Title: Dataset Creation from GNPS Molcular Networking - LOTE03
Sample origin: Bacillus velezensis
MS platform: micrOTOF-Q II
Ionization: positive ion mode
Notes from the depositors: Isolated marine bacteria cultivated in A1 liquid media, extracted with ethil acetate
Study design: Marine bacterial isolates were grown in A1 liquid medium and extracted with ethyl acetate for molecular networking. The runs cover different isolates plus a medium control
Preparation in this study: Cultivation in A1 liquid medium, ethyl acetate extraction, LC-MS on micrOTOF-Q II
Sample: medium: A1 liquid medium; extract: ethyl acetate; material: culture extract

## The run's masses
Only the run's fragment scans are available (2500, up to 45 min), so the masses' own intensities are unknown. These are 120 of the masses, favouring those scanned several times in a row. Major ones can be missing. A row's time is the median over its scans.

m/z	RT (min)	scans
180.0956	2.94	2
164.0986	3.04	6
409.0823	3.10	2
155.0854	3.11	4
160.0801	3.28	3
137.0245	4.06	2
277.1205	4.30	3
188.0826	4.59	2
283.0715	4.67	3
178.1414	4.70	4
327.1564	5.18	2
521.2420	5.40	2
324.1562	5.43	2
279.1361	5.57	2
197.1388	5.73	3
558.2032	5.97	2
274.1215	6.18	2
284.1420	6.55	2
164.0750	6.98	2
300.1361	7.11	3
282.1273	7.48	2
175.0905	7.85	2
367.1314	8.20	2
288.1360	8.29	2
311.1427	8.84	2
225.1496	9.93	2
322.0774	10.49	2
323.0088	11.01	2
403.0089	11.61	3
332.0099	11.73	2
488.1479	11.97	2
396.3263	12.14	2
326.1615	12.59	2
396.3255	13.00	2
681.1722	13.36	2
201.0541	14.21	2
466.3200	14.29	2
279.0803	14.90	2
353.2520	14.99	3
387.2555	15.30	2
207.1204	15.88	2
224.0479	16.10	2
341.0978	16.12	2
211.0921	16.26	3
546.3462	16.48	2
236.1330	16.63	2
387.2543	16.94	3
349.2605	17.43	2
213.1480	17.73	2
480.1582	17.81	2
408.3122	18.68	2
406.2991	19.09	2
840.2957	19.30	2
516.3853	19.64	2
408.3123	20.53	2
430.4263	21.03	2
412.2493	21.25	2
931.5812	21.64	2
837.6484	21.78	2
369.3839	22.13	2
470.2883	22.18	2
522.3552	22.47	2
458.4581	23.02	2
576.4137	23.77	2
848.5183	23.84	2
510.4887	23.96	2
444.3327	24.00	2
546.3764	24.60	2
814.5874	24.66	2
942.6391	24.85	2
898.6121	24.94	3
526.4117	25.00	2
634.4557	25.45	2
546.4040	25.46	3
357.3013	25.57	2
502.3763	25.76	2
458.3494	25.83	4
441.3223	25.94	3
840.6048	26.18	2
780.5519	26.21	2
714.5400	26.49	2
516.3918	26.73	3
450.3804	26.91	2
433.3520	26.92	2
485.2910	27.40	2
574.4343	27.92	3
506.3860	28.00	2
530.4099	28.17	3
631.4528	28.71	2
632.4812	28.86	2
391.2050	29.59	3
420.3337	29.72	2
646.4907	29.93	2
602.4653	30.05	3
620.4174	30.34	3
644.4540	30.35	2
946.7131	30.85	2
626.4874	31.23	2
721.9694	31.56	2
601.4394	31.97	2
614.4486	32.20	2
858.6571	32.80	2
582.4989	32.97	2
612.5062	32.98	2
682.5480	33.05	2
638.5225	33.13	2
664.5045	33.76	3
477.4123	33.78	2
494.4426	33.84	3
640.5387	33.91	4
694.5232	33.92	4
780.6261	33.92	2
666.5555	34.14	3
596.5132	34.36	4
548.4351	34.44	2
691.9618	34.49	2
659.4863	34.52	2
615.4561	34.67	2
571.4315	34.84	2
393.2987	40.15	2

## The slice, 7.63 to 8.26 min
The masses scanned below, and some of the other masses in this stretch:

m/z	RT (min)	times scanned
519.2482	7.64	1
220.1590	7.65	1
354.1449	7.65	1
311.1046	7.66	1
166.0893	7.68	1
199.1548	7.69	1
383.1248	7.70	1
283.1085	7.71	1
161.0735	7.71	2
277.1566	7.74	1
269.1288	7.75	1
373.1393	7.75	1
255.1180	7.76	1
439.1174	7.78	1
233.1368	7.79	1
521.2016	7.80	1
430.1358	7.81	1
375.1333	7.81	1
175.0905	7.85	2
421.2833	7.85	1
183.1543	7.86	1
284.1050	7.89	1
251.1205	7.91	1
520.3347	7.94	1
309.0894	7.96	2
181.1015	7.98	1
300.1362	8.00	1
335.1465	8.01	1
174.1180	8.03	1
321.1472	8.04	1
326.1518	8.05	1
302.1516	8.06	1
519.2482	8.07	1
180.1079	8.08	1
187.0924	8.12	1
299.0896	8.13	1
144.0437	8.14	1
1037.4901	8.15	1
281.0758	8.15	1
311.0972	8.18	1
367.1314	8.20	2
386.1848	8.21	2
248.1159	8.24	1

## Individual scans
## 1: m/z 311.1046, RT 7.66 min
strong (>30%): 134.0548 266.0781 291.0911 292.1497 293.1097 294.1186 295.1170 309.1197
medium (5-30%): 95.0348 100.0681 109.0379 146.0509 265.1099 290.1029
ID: No annotation.

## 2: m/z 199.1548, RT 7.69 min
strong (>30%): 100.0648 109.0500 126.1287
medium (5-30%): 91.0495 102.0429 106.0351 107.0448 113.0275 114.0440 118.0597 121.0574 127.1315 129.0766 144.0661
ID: Small ions: 126.1287 C8H16N+.

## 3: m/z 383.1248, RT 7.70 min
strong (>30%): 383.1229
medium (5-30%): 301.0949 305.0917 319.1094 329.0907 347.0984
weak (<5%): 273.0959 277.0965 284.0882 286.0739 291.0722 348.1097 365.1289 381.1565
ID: Losses from the precursor: 3 H2O to 329.0907, CH2O2 + H2O to 319.1094.

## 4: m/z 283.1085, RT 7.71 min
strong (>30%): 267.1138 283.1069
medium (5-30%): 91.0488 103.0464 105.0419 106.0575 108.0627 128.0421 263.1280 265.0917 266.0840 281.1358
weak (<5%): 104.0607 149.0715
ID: C16H15N2O3+; most likely C16H14N2O3 as [M+H]+. No structure assigned.

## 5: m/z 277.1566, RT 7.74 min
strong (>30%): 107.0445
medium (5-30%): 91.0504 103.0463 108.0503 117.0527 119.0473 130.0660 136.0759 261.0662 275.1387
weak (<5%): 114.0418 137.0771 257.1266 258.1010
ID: C15H21N2O3+; most likely C15H20N2O3 as [M+H]+. No structure assigned. Estimated probability 0.92.
Ranked candidates for C15H20N2O3 [M+H]+: Cyclo(Tyr-Leu), CC(C)CC1NC(=O)C(Cc2ccc(O)cc2)NC1=O (0.43); CCC(C)C1NC(=O)C(Cc2ccc(O)cc2)NC1=O (0.04); not listed (0.53)
Assigned peaks: m/z 91.0504 C2H7N2O2+ loss of C13H14O; m/z 107.0445 C2H7N2O3+ loss of C13H14; m/z 130.0660 C9H8N+ loss of C6H13NO3; m/z 136.0759 C8H10NO+ loss of C7H11NO2

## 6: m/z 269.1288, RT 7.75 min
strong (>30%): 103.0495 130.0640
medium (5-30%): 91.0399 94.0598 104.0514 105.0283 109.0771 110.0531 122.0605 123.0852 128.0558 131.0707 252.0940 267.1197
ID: Small ions: 109.0771 C6H9N2+, 103.0495 C3H7N2O2+.

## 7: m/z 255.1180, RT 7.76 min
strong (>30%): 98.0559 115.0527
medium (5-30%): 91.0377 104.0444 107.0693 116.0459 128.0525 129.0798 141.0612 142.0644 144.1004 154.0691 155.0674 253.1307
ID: Small ions: 107.0693 C4H11O3+.

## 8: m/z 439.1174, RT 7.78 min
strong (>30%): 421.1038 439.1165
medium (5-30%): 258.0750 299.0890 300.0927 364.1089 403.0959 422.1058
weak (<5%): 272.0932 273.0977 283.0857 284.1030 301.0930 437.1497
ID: Candidate ion formulas, none certain: C19H23N2O8S+, score 0.11. Losses from the precursor: H2O to 421.1038.

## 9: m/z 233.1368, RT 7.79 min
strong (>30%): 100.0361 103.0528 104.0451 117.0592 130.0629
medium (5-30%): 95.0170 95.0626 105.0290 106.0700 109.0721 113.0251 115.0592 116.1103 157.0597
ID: Not annotated.

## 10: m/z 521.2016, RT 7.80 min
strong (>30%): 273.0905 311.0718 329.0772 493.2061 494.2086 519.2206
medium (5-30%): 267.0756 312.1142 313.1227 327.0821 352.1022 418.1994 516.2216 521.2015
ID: Losses from the precursor: CO to 493.2061.

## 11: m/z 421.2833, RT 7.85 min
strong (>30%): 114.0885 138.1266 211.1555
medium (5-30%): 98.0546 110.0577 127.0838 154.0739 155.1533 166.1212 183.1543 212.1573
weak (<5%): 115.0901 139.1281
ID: Tentative composition C22H37N4O4+.

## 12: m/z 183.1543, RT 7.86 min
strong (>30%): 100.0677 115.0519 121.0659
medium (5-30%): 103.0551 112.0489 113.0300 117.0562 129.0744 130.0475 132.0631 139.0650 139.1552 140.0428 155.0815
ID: No confident match or formula.

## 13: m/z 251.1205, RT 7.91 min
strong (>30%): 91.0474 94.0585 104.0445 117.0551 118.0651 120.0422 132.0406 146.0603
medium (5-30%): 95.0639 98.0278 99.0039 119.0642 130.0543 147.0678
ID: Small ions: 118.0651 C8H8N+.

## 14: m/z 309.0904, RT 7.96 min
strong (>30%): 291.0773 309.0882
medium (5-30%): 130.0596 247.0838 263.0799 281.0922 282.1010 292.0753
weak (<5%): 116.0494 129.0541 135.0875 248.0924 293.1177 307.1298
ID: C17H13N2O4+; most likely C17H12N2O4 as [M+H]+. No structure assigned. This scan alone may not settle the call. Estimated probability 0.80.
Ranked candidates for C17H12N2O4 [M+H]+: Flazin, O=C(O)c1cc2c([nH]c3ccccc32)c(-c2ccc(CO)o2)n1 (0.34); not listed (0.66)
Assigned peaks: m/z 116.0494 C8H6N+ loss of C9H7NO4; m/z 263.0799 C16H11N2O2+ loss of CH2O2; m/z 281.0922 C16H13N2O3+ loss of CO; m/z 291.0773 C17H11N2O3+ loss of H2O; m/z 309.0882 C17H13N2O4+ precursor

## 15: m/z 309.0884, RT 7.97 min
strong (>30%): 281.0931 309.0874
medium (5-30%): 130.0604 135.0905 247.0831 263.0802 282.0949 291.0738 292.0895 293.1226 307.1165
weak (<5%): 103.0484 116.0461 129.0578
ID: C17H13N2O4+; most likely C17H12N2O4 as [M+H]+. No structure assigned.

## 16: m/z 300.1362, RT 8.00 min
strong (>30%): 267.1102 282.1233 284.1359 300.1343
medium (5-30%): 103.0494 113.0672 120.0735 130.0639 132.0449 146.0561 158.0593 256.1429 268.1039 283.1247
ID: Tentative composition C16H18N3O3+.

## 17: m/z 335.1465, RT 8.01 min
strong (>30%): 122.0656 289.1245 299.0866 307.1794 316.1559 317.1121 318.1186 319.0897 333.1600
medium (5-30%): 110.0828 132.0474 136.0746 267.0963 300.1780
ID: Losses from the precursor: NH3 to 318.1186.

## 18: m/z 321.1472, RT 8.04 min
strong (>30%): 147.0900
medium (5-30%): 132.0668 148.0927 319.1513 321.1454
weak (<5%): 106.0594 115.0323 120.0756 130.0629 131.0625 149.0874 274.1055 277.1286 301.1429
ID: Candidate ion formulas, none certain: C13H25N2O5S+, score 0.11.

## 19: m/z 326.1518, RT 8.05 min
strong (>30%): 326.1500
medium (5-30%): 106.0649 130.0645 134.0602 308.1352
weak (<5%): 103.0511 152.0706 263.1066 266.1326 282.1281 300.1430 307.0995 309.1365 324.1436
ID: C18H20N3O3+; most likely C18H19N3O3 as [M+H]+. No structure assigned. Estimated probability 0.83.
Assigned peaks: m/z 103.0511 C3H7N2O2+; m/z 106.0649 C7H8N+; m/z 130.0645 C9H8N+ loss of C9H12N2O3; m/z 134.0602 C8H8NO+ loss of C10H12N2O2; m/z 152.0706 C8H10NO2+ loss of C10H10N2O

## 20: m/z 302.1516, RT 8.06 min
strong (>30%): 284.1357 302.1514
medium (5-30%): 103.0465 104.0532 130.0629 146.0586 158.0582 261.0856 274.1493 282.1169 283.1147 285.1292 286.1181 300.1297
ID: C16H20N3O3+; most likely C16H19N3O3 as [M+H]+. No structure assigned. Much of the strong signal is not assigned to this ion.

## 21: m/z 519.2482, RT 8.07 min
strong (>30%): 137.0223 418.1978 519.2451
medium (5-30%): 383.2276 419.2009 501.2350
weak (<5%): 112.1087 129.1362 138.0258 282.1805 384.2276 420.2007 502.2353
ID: Tentatively CC(O)C(N)C(=O)N(CCCCNC(=O)c1cccc(O)c1O)CCCNC(=O)c1cccc(O)c1O or a related isomer (C25H34N4O8, [M+H]+). Estimated probability 0.51. Likely class: Benzene and substituted derivatives.
Ranked candidates for C25H34N4O8 [M+H]+: CC(O)C(N)C(=O)N(CCCCNC(=O)c1cccc(O)c1O)CCCNC(=O)c1cccc(O)c1O (0.36); not listed (0.64)
Assigned peaks: m/z 383.2276 C18H31N4O5+ loss of C7H4O3; m/z 418.1978 C21H28N3O6+ loss of C4H7NO2; m/z 501.2350 C25H33N4O7+ loss of H2O; m/z 519.2451 C25H35N4O8+ precursor

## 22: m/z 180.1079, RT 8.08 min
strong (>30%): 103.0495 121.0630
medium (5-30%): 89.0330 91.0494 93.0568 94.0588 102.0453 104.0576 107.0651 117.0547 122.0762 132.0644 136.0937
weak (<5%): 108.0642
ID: Small ions: 103.0495 C3H7N2O2+.

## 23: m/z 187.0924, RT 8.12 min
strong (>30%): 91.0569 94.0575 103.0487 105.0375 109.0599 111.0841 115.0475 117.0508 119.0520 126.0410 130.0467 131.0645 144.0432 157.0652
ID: No annotation.

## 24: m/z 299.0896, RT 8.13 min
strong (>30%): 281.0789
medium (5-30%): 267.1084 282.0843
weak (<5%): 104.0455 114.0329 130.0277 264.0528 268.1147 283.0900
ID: Losses from the precursor: H2O to 281.0789.

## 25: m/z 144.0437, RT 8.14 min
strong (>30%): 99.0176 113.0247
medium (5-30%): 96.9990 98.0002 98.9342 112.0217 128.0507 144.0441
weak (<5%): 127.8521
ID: Losses from the precursor: C2H6O to 98.0002. Small ions: 128.0507 C9H6N+, 113.0247 C5H5O3+.

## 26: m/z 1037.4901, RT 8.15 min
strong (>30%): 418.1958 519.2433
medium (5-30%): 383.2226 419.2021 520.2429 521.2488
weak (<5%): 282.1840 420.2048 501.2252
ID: Appears at about the same time as scan 21, and together they fit one molecule, C25H34N4O8, as [M+H]+ there and [2M+H]+ here. That would make the ion C50H69N8O16+.

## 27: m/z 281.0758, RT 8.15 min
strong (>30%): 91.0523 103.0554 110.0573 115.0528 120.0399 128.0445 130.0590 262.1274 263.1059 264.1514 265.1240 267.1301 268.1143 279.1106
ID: Small ions: 103.0554 C8H7+.

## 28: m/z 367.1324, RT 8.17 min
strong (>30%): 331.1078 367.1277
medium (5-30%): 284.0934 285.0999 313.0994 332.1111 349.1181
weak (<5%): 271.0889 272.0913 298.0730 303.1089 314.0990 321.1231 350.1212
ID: Tentative composition C20H19N2O5+. Estimated probability 0.66.
Assigned peaks: m/z 271.0889 C18H11N2O+; m/z 272.0913 C15H14NO4+ loss of C5H5NO; m/z 284.0934 C16H14NO4+ loss of C4H5NO; m/z 285.0999 C16H15NO4+•; m/z 298.0730 C16H12NO5+ loss of C4H7N; m/z 313.0994 C20H13N2O2+ loss of 3 H2O; m/z 321.1231 C19H17N2O3+ loss of CH2O2; m/z 331.1078 C20H15N2O3+ loss of 2 H2O; m/z 349.1181 C20H17N2O4+ loss of H2O; m/z 367.1277 C20H19N2O5+ precursor

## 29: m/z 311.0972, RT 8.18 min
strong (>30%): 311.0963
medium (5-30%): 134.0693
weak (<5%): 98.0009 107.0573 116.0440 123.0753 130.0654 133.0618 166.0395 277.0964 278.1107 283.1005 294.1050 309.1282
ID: Losses from the precursor: CO to 283.1005. Small ions: 130.0654 C9H8N+.

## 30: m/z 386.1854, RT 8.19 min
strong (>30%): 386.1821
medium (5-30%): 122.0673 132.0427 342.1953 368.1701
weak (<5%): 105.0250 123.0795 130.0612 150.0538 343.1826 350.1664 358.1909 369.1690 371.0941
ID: C19H24N5O4+; most likely C19H23N5O4 as [M+H]+. No structure assigned. Estimated probability 0.70.
Assigned peaks: m/z 130.0612 C4H8N3O2+; m/z 150.0538 C6H6N4O+•; m/z 342.1953 C18H24N5O2+ loss of CO2; m/z 368.1701 C19H22N5O3+ loss of H2O; m/z 386.1821 C19H24N5O4+ precursor

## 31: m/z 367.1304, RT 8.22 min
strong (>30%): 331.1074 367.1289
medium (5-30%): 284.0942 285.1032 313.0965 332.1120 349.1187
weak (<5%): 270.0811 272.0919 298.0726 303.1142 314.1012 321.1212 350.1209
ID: Tentative composition C20H19N2O5+. Estimated probability 0.66.
Assigned peaks: m/z 272.0919 C15H14NO4+ loss of C5H5NO; m/z 285.1032 C19H13N2O+; m/z 298.0726 C16H12NO5+ loss of C4H7N; m/z 303.1142 C19H15N2O2+ loss of CH2O2 + H2O; m/z 313.0965 C20H13N2O2+ loss of 3 H2O; m/z 331.1074 C20H15N2O3+ loss of 2 H2O; m/z 349.1187 C20H17N2O4+ loss of H2O; m/z 367.1289 C20H19N2O5+ precursor

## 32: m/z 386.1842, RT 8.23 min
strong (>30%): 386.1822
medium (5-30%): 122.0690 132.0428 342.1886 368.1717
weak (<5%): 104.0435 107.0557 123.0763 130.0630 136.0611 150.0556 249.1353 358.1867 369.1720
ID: C19H24N5O4+; most likely C19H23N5O4 as [M+H]+. No structure assigned. Estimated probability 0.73.
Assigned peaks: m/z 123.0763 C3H11N2O3+; m/z 150.0556 C8H8NO2+; m/z 249.1353 C12H17N4O2+ loss of C7H7NO2; m/z 358.1867 C18H24N5O3+ loss of CO; m/z 368.1717 C19H22N5O3+ loss of H2O; m/z 386.1822 C19H24N5O4+ precursor

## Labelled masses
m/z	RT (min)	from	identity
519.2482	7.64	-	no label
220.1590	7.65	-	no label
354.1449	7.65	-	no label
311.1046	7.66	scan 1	no label
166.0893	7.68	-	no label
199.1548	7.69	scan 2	no label
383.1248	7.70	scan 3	no label
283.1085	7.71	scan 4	probably C16H14N2O3 [M+H]+
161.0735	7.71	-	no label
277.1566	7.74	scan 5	probably C15H20N2O3 [M+H]+
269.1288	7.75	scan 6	no label
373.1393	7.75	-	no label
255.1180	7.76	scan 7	no label
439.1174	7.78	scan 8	no label
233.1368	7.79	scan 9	no label
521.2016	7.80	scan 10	no label
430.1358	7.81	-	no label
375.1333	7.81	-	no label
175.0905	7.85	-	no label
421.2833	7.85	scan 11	tentatively C22H37N4O4+
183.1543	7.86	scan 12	no label
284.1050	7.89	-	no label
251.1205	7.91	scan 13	no label
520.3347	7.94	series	likely a PEG-type polymer or detergent, one of a series 44.026 Da apart in neutral mass
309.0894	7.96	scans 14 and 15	probably C17H12N2O4 [M+H]+
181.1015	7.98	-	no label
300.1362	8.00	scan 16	tentatively C16H18N3O3+
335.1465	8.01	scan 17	no label
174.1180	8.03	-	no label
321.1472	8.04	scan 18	no label
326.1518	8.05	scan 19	probably C18H19N3O3 [M+H]+
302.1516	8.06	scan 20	probably C16H19N3O3 [M+H]+ (the spectrum may be mixed)
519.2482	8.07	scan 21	tentatively CC(O)C(N)C(=O)N(CCCCNC(=O)c1cccc(O)c1O)CCCNC(=O)c1cccc(O)c1O or an isomer, C25H34N4O8 [M+H]+
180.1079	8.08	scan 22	no label
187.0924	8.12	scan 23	no label
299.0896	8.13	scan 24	no label
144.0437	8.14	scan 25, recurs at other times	no label (perhaps background, or a peak's tail)
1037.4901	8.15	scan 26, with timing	probably [2M+H]+ of the molecule that gives 519.2482 (C25H34N4O8)
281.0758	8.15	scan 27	no label
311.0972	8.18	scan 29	no label
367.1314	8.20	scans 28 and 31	tentatively C20H19N2O5+
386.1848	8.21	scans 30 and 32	probably C19H23N5O4 [M+H]+
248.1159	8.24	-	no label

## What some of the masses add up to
- At 8.07 min, 2 masses probably come from one molecule, tentatively CC(O)C(N)C(=O)N(CCCCNC(=O)c1cccc(O)c1O)CCCNC(=O)c1cccc(O)c1O or an isomer (C25H34N4O8): 519.2482 [M+H]+ and 1037.4901 [2M+H]+.